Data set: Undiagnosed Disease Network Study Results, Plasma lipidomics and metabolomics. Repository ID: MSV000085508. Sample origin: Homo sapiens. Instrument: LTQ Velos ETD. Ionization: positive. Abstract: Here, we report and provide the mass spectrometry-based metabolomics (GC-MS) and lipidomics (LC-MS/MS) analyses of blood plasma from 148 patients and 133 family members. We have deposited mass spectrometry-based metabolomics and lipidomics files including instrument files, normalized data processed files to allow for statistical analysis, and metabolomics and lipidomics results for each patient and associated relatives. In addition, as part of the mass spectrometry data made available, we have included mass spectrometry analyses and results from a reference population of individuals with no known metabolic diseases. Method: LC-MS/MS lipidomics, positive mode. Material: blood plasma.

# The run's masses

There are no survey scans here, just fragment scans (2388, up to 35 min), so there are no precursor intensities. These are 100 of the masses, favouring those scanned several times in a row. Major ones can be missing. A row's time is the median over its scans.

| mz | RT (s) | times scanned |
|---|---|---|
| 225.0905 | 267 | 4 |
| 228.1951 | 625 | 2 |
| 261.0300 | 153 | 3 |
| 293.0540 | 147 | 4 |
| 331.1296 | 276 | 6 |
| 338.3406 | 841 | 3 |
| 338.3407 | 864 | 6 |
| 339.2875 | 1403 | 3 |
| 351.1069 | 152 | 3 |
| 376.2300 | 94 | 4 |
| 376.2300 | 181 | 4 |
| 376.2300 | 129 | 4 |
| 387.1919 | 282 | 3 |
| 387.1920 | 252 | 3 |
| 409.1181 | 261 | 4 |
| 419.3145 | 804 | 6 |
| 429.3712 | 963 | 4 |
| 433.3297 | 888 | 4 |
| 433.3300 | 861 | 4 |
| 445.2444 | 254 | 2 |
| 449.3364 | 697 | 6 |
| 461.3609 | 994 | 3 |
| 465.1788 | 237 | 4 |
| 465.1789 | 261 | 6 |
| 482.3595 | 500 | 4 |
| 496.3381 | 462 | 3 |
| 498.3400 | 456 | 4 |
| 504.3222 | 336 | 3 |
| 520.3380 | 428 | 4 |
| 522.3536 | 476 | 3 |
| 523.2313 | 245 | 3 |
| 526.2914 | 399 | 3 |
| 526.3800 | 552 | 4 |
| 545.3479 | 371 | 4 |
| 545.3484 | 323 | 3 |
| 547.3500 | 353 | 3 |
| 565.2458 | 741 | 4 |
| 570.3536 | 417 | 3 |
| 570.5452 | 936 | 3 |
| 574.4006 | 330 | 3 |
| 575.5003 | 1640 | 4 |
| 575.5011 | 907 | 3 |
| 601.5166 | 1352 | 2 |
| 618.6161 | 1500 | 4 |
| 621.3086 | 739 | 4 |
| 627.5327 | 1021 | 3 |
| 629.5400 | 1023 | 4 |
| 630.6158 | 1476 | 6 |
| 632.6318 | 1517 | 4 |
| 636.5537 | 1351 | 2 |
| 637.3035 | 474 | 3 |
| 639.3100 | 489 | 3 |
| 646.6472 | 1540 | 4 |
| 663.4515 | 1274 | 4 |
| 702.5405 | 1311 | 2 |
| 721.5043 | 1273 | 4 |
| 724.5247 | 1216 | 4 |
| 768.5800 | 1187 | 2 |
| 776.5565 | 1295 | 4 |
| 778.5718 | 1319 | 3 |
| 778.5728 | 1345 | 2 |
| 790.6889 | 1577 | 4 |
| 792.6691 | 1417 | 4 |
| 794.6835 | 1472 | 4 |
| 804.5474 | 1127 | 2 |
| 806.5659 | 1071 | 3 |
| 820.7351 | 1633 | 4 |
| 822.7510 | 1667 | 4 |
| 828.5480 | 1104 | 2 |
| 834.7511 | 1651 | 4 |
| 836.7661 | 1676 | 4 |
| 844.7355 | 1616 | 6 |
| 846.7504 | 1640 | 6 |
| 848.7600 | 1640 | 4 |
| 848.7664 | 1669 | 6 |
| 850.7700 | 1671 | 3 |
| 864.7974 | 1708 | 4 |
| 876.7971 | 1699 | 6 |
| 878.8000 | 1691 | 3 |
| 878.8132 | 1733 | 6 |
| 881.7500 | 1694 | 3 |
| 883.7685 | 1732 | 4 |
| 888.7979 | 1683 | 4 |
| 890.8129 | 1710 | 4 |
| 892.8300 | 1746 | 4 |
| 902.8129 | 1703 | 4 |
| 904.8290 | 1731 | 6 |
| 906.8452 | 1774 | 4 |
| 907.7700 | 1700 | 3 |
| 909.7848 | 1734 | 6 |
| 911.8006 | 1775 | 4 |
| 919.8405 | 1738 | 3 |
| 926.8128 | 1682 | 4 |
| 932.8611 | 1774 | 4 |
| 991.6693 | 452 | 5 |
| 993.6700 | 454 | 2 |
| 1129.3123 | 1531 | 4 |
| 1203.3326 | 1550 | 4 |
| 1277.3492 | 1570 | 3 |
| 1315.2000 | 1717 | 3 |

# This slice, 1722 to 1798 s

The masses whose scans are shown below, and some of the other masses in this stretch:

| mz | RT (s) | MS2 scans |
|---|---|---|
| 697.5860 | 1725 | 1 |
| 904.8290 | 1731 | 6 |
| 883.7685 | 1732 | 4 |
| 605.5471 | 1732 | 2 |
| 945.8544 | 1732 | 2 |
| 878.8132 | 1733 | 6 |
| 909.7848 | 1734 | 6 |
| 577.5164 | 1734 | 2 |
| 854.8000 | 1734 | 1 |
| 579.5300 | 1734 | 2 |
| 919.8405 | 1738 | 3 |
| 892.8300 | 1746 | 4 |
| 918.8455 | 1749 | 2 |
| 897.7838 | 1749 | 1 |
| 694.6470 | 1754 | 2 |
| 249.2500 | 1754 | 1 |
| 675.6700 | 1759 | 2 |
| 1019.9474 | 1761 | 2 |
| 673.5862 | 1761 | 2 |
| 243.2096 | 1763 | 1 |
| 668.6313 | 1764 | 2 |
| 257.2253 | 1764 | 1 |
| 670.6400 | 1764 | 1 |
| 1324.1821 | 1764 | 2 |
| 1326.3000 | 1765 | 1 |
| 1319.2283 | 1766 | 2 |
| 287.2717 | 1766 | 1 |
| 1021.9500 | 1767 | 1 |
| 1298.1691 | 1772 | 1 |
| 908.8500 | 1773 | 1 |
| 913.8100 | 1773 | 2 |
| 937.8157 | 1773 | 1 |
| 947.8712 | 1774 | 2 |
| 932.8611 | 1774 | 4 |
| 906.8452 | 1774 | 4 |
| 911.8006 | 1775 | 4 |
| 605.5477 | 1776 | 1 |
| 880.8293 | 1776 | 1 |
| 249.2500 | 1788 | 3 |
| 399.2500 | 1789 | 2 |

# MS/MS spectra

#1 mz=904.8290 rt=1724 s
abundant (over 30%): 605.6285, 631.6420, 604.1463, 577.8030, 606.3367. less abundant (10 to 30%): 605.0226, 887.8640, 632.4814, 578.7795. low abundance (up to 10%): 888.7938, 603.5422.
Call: Tentative composition C57H110NO6+.

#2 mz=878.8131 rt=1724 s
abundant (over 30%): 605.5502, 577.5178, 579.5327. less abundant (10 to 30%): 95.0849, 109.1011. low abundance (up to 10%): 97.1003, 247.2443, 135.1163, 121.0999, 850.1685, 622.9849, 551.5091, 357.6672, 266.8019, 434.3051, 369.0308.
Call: [M+NH4]+ of TG 52:1, C55H104O6 (rule-based lipid annotation).
Peaks:
  605.5502 = C39H73O4+
  579.5327 = C37H71O4+
  577.5178 = C37H69O4+
  135.1163 = C10H15+
  121.0999 = C9H13+
  109.1011 = C8H13+
  97.1003 = C7H13+
  95.0849 = C7H11+

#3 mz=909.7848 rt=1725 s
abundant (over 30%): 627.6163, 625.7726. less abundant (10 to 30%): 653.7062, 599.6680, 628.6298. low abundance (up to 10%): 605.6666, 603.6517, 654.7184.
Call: Composition C57H106NaO6+; not identified further. A better scan would help confirm this.

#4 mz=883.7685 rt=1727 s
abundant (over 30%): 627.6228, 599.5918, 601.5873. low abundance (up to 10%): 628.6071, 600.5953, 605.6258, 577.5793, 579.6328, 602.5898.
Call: Elutes with scan 2, and the two masses fit one molecule, C55H104O6, as [M+NH4]+ there and [M+Na]+ here. That would make the ion C55H104NaO6+.

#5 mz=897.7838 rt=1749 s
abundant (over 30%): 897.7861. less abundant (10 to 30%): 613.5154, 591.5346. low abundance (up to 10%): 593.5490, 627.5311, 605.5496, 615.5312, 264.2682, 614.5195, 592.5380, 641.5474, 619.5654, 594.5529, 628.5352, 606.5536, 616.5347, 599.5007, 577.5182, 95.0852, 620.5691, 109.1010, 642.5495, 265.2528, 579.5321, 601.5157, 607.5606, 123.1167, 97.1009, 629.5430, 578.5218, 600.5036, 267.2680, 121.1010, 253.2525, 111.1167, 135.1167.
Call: Ion C56H106NaO6+, likely [M+Na]+ of C56H106O6; structure open.
Peaks:
  897.7861 = C56H106NaO6+ (precursor)
  641.5474 = C40H74NaO4+
  627.5311 = C39H72NaO4+
  619.5654 = C40H75O4+
  613.5154 = C38H70NaO4+
  607.5606 = C37H76NaO4+
  605.5496 = C39H73O4+
  599.5007 = C37H68NaO4+
  593.5490 = C38H73O4+
  591.5346 = C38H71O4+
  577.5182 = C37H69O4+
  267.2680 = C18H35O+
  265.2528 = C18H33O+
  253.2525 = C17H33O+
  135.1167 = C10H15+
  123.1167 = C9H15+
  121.1010 = C9H13+
  111.1167 = C8H15+
  109.1010 = C8H13+
  97.1009 = C7H13+
  95.0852 = C7H11+

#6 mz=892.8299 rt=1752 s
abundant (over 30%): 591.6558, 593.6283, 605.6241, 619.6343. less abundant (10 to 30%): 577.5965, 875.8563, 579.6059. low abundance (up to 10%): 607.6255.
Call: Appears at about the same time as scan 5, and the two masses fit one molecule, C56H106O6, as [M+Na]+ there and [M+NH4]+ here. That would make the ion C56H110NO6+.

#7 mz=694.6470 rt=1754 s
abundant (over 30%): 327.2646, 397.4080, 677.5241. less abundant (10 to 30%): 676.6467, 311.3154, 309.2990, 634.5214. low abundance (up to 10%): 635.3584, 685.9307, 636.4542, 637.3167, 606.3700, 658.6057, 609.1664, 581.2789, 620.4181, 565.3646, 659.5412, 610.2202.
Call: Tentative composition C47H84NO2+.

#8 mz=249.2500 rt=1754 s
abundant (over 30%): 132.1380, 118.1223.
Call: No annotation.

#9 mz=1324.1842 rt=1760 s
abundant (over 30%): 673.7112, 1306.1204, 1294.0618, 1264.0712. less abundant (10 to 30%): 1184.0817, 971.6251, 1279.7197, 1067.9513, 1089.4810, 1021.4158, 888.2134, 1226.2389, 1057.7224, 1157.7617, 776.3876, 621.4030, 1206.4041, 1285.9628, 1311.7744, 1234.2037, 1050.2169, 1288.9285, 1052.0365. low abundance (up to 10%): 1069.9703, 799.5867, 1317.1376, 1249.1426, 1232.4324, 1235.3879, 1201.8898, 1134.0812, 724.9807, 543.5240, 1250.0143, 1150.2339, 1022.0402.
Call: Tentative composition C90H156NaO4+. This ion alone may not settle the call.

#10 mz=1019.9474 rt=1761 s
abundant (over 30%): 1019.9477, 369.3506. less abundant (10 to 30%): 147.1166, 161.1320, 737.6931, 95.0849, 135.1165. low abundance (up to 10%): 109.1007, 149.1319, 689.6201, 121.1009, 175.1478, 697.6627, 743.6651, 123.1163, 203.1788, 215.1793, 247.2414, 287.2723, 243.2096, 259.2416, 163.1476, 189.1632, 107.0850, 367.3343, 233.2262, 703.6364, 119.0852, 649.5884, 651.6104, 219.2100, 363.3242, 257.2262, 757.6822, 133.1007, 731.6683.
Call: Ion C72H123O2+, likely [M+H]+ of C72H122O2; structure open. A better scan would help confirm this.
Peaks:
  1019.9477 = C72H123O2+ (precursor)
  757.6822 = C53H89O2+
  743.6651 = C52H87O2+
  737.6931 = C54H89+
  731.6683 = C51H87O2+
  703.6364 = C49H83O2+
  697.6627 = C51H85+
  689.6201 = C48H81O2+
  649.5884 = C45H77O2+
  369.3506 = C27H45+
  367.3343 = C27H43+
  363.3242 = C24H43O2+
  287.2723 = C21H35+
  259.2416 = C19H31+
  257.2262 = C19H29+
  247.2414 = C18H31+
  243.2096 = C18H27+
  233.2262 = C17H29+
  219.2100 = C16H27+
  215.1793 = C16H23+
  203.1788 = C15H23+
  189.1632 = C14H21+
  175.1478 = C13H19+
  163.1476 = C12H19+
  161.1320 = C12H17+
  149.1319 = C11H17+
  147.1166 = C11H15+
  135.1165 = C10H15+
  133.1007 = C10H13+
  123.1163 = C9H15+
  121.1009 = C9H13+
  119.0852 = C9H11+
  109.1007 = C8H13+
  107.0850 = C8H11+
  95.0849 = C7H11+
Structure candidates for C72H122O2 [M+H]+, most likely first:
  0.25 CC(C)CCCC(C)C1CCC2C3CC=C4CC(CCCCCCCCC=CCCCCCCCC(=O)OC5CCC6(C)C(=CCC7C6CCC6(C)C(C(C)CCCC(C)C)CCC76)C5)CCC4(C)C3CCC12C
  0.75 other

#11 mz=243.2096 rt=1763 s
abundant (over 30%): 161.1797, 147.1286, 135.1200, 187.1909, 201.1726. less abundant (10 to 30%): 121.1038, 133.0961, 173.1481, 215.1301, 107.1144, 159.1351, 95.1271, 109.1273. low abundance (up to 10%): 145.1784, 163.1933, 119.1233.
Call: Composition C18H27+; not identified further. A better scan would help confirm this. Some main peaks are unassigned, so the spectrum may be mixed.

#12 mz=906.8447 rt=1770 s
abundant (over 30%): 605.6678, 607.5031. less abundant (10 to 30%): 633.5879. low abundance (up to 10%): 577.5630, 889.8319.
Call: Tentative composition C57H112NO6+.

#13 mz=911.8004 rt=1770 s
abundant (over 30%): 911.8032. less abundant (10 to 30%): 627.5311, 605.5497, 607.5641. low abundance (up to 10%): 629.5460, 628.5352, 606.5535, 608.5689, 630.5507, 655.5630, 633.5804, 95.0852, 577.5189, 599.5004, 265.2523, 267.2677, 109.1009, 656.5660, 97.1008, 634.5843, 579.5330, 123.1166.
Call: Ion C57H108NaO6+, likely [M+Na]+ of C57H108O6; structure open.
Peaks:
  911.8032 = C57H108NaO6+ (precursor)
  655.5630 = C41H76NaO4+
  633.5804 = C41H77O4+
  627.5311 = C39H72NaO4+
  605.5497 = C39H73O4+
  599.5004 = C37H68NaO4+
  577.5189 = C37H69O4+
  267.2677 = C18H35O+
  265.2523 = C18H33O+
  123.1166 = C9H15+
  109.1009 = C8H13+
  97.1008 = C7H13+
  95.0852 = C7H11+

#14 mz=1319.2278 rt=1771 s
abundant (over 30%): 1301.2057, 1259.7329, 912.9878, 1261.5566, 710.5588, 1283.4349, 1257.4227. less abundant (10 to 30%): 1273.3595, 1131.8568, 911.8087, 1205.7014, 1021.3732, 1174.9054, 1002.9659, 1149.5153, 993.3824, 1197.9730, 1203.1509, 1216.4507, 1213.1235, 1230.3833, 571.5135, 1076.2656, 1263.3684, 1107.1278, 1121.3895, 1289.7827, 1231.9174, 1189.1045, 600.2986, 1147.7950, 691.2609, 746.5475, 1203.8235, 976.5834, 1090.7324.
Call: Tentative composition C90H160NO4+. This ion alone may not settle the call.

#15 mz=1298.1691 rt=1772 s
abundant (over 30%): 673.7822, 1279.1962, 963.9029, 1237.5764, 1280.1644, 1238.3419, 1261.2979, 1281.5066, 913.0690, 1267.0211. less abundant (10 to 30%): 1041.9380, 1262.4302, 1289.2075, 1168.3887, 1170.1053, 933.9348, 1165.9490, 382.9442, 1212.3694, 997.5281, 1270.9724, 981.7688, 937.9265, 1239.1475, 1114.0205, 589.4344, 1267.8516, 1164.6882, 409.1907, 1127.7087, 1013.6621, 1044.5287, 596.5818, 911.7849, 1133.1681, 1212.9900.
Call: Composition C90H153O4+; not identified further. This ion alone may not settle the call.

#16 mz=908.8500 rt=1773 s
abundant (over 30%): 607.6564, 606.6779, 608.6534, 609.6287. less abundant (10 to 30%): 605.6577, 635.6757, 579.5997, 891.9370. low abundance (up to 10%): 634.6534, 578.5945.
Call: Tentative composition C57H112NO6+. What was isolated is the M+2 isotope of that ion.

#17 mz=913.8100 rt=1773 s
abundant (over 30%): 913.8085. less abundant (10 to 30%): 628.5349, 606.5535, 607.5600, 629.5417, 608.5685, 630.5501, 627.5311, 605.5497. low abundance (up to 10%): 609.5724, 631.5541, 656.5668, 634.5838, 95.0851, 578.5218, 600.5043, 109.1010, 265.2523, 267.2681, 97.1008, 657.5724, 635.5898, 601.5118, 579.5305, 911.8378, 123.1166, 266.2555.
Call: Tentative composition C57H108NaO6+. What was isolated is the M+2 isotope of that ion.

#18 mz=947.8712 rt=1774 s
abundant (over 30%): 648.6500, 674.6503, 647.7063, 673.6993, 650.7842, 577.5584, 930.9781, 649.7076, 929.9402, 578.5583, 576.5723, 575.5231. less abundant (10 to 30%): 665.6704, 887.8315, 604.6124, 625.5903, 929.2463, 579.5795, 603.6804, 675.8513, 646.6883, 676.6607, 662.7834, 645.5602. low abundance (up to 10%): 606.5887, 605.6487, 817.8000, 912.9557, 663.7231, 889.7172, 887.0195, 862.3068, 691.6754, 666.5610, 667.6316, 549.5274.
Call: Tentative composition C59H115N2O6+. A better scan would help confirm this.

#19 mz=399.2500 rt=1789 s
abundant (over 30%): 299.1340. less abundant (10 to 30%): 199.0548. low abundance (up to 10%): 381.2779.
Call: Composition C18H40O7P+; not identified further. A better scan would help confirm this. Some main peaks are unassigned, so the spectrum may be mixed.

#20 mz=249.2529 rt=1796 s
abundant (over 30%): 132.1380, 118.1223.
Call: Fragments with one fitting formula: 132.1380 C7H18NO+, 118.1223 C6H16NO+.

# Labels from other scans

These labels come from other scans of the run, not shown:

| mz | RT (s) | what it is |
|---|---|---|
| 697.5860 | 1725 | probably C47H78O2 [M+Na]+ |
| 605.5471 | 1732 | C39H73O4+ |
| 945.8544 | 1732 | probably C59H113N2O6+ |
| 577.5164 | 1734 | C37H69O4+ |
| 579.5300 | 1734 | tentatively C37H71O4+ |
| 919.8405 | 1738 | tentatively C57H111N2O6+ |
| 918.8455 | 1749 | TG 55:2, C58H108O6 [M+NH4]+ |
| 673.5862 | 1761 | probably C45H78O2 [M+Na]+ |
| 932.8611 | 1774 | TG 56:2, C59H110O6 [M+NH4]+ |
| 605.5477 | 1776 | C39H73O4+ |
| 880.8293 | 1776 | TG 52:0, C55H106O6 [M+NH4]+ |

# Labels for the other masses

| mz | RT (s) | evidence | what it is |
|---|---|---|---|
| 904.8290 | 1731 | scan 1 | tentatively C57H110NO6+ |
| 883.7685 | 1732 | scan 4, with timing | probably [M+Na]+ of the molecule that gives 878.8132 (TG 52:1) |
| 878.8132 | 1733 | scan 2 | TG 52:1, C55H104O6 [M+NH4]+ |
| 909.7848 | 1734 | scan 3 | probably C57H106NaO6+ |
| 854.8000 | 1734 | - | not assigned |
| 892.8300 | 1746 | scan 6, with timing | probably [M+NH4]+ of the molecule that gives 897.7838 (C56H106O6) |
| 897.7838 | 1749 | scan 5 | probably C56H106O6 [M+Na]+ |
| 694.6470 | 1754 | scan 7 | tentatively C47H84NO2+ |
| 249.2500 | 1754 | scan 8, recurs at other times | not assigned (perhaps background, or a peak's tail) |
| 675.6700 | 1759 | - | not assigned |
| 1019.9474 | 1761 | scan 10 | probably C72H122O2 [M+H]+ |
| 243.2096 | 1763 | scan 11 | probably C18H27+ (the spectrum may be mixed) |
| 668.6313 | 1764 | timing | probably [M+NH4]+ of the molecule that gives 673.5862 (C45H78O2) |
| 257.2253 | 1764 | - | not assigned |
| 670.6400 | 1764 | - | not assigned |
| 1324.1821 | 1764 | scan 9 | tentatively C90H156NaO4+ |
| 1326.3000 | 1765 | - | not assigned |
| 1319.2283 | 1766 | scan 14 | tentatively C90H160NO4+ |
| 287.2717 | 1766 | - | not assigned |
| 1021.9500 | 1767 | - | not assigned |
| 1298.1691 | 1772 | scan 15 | probably C90H153O4+ |
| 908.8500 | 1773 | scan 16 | perhaps an isotope peak of C57H112NO6+ |
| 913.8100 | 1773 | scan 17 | perhaps an isotope peak of C57H108NaO6+ |
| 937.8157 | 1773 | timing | probably [M+Na]+ of the molecule that gives 932.8611 (TG 56:2) |
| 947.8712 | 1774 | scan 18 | tentatively C59H115N2O6+ |
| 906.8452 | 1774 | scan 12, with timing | probably [M+NH4]+ of the molecule that gives 911.8006 (C57H108O6) |
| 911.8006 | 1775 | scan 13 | probably C57H108O6 [M+Na]+ |
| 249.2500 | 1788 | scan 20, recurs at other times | not assigned (perhaps background, or a peak's tail) |
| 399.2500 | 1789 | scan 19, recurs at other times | probably C18H40O7P+ (the spectrum may be mixed) (perhaps background, or a peak's tail) |

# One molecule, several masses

- At 1733 s, 2 masses probably come from one molecule, TG 52:1 (C55H104O6): 878.8132 [M+NH4]+ and 883.7685 [M+Na]+.
- At 1749 s, 2 masses probably come from one molecule, C56H106O6: 897.7838 [M+Na]+ and 892.8300 [M+NH4]+.
- At 1761 s, 2 masses probably come from one molecule, C45H78O2: 673.5862 [M+Na]+ and 668.6313 [M+NH4]+.
- At 1774 s, 2 masses probably come from one molecule, TG 56:2 (C59H110O6): 932.8611 [M+NH4]+ and 937.8157 [M+Na]+.
- At 1775 s, 2 masses probably come from one molecule, C57H108O6: 911.8006 [M+Na]+ and 906.8452 [M+NH4]+.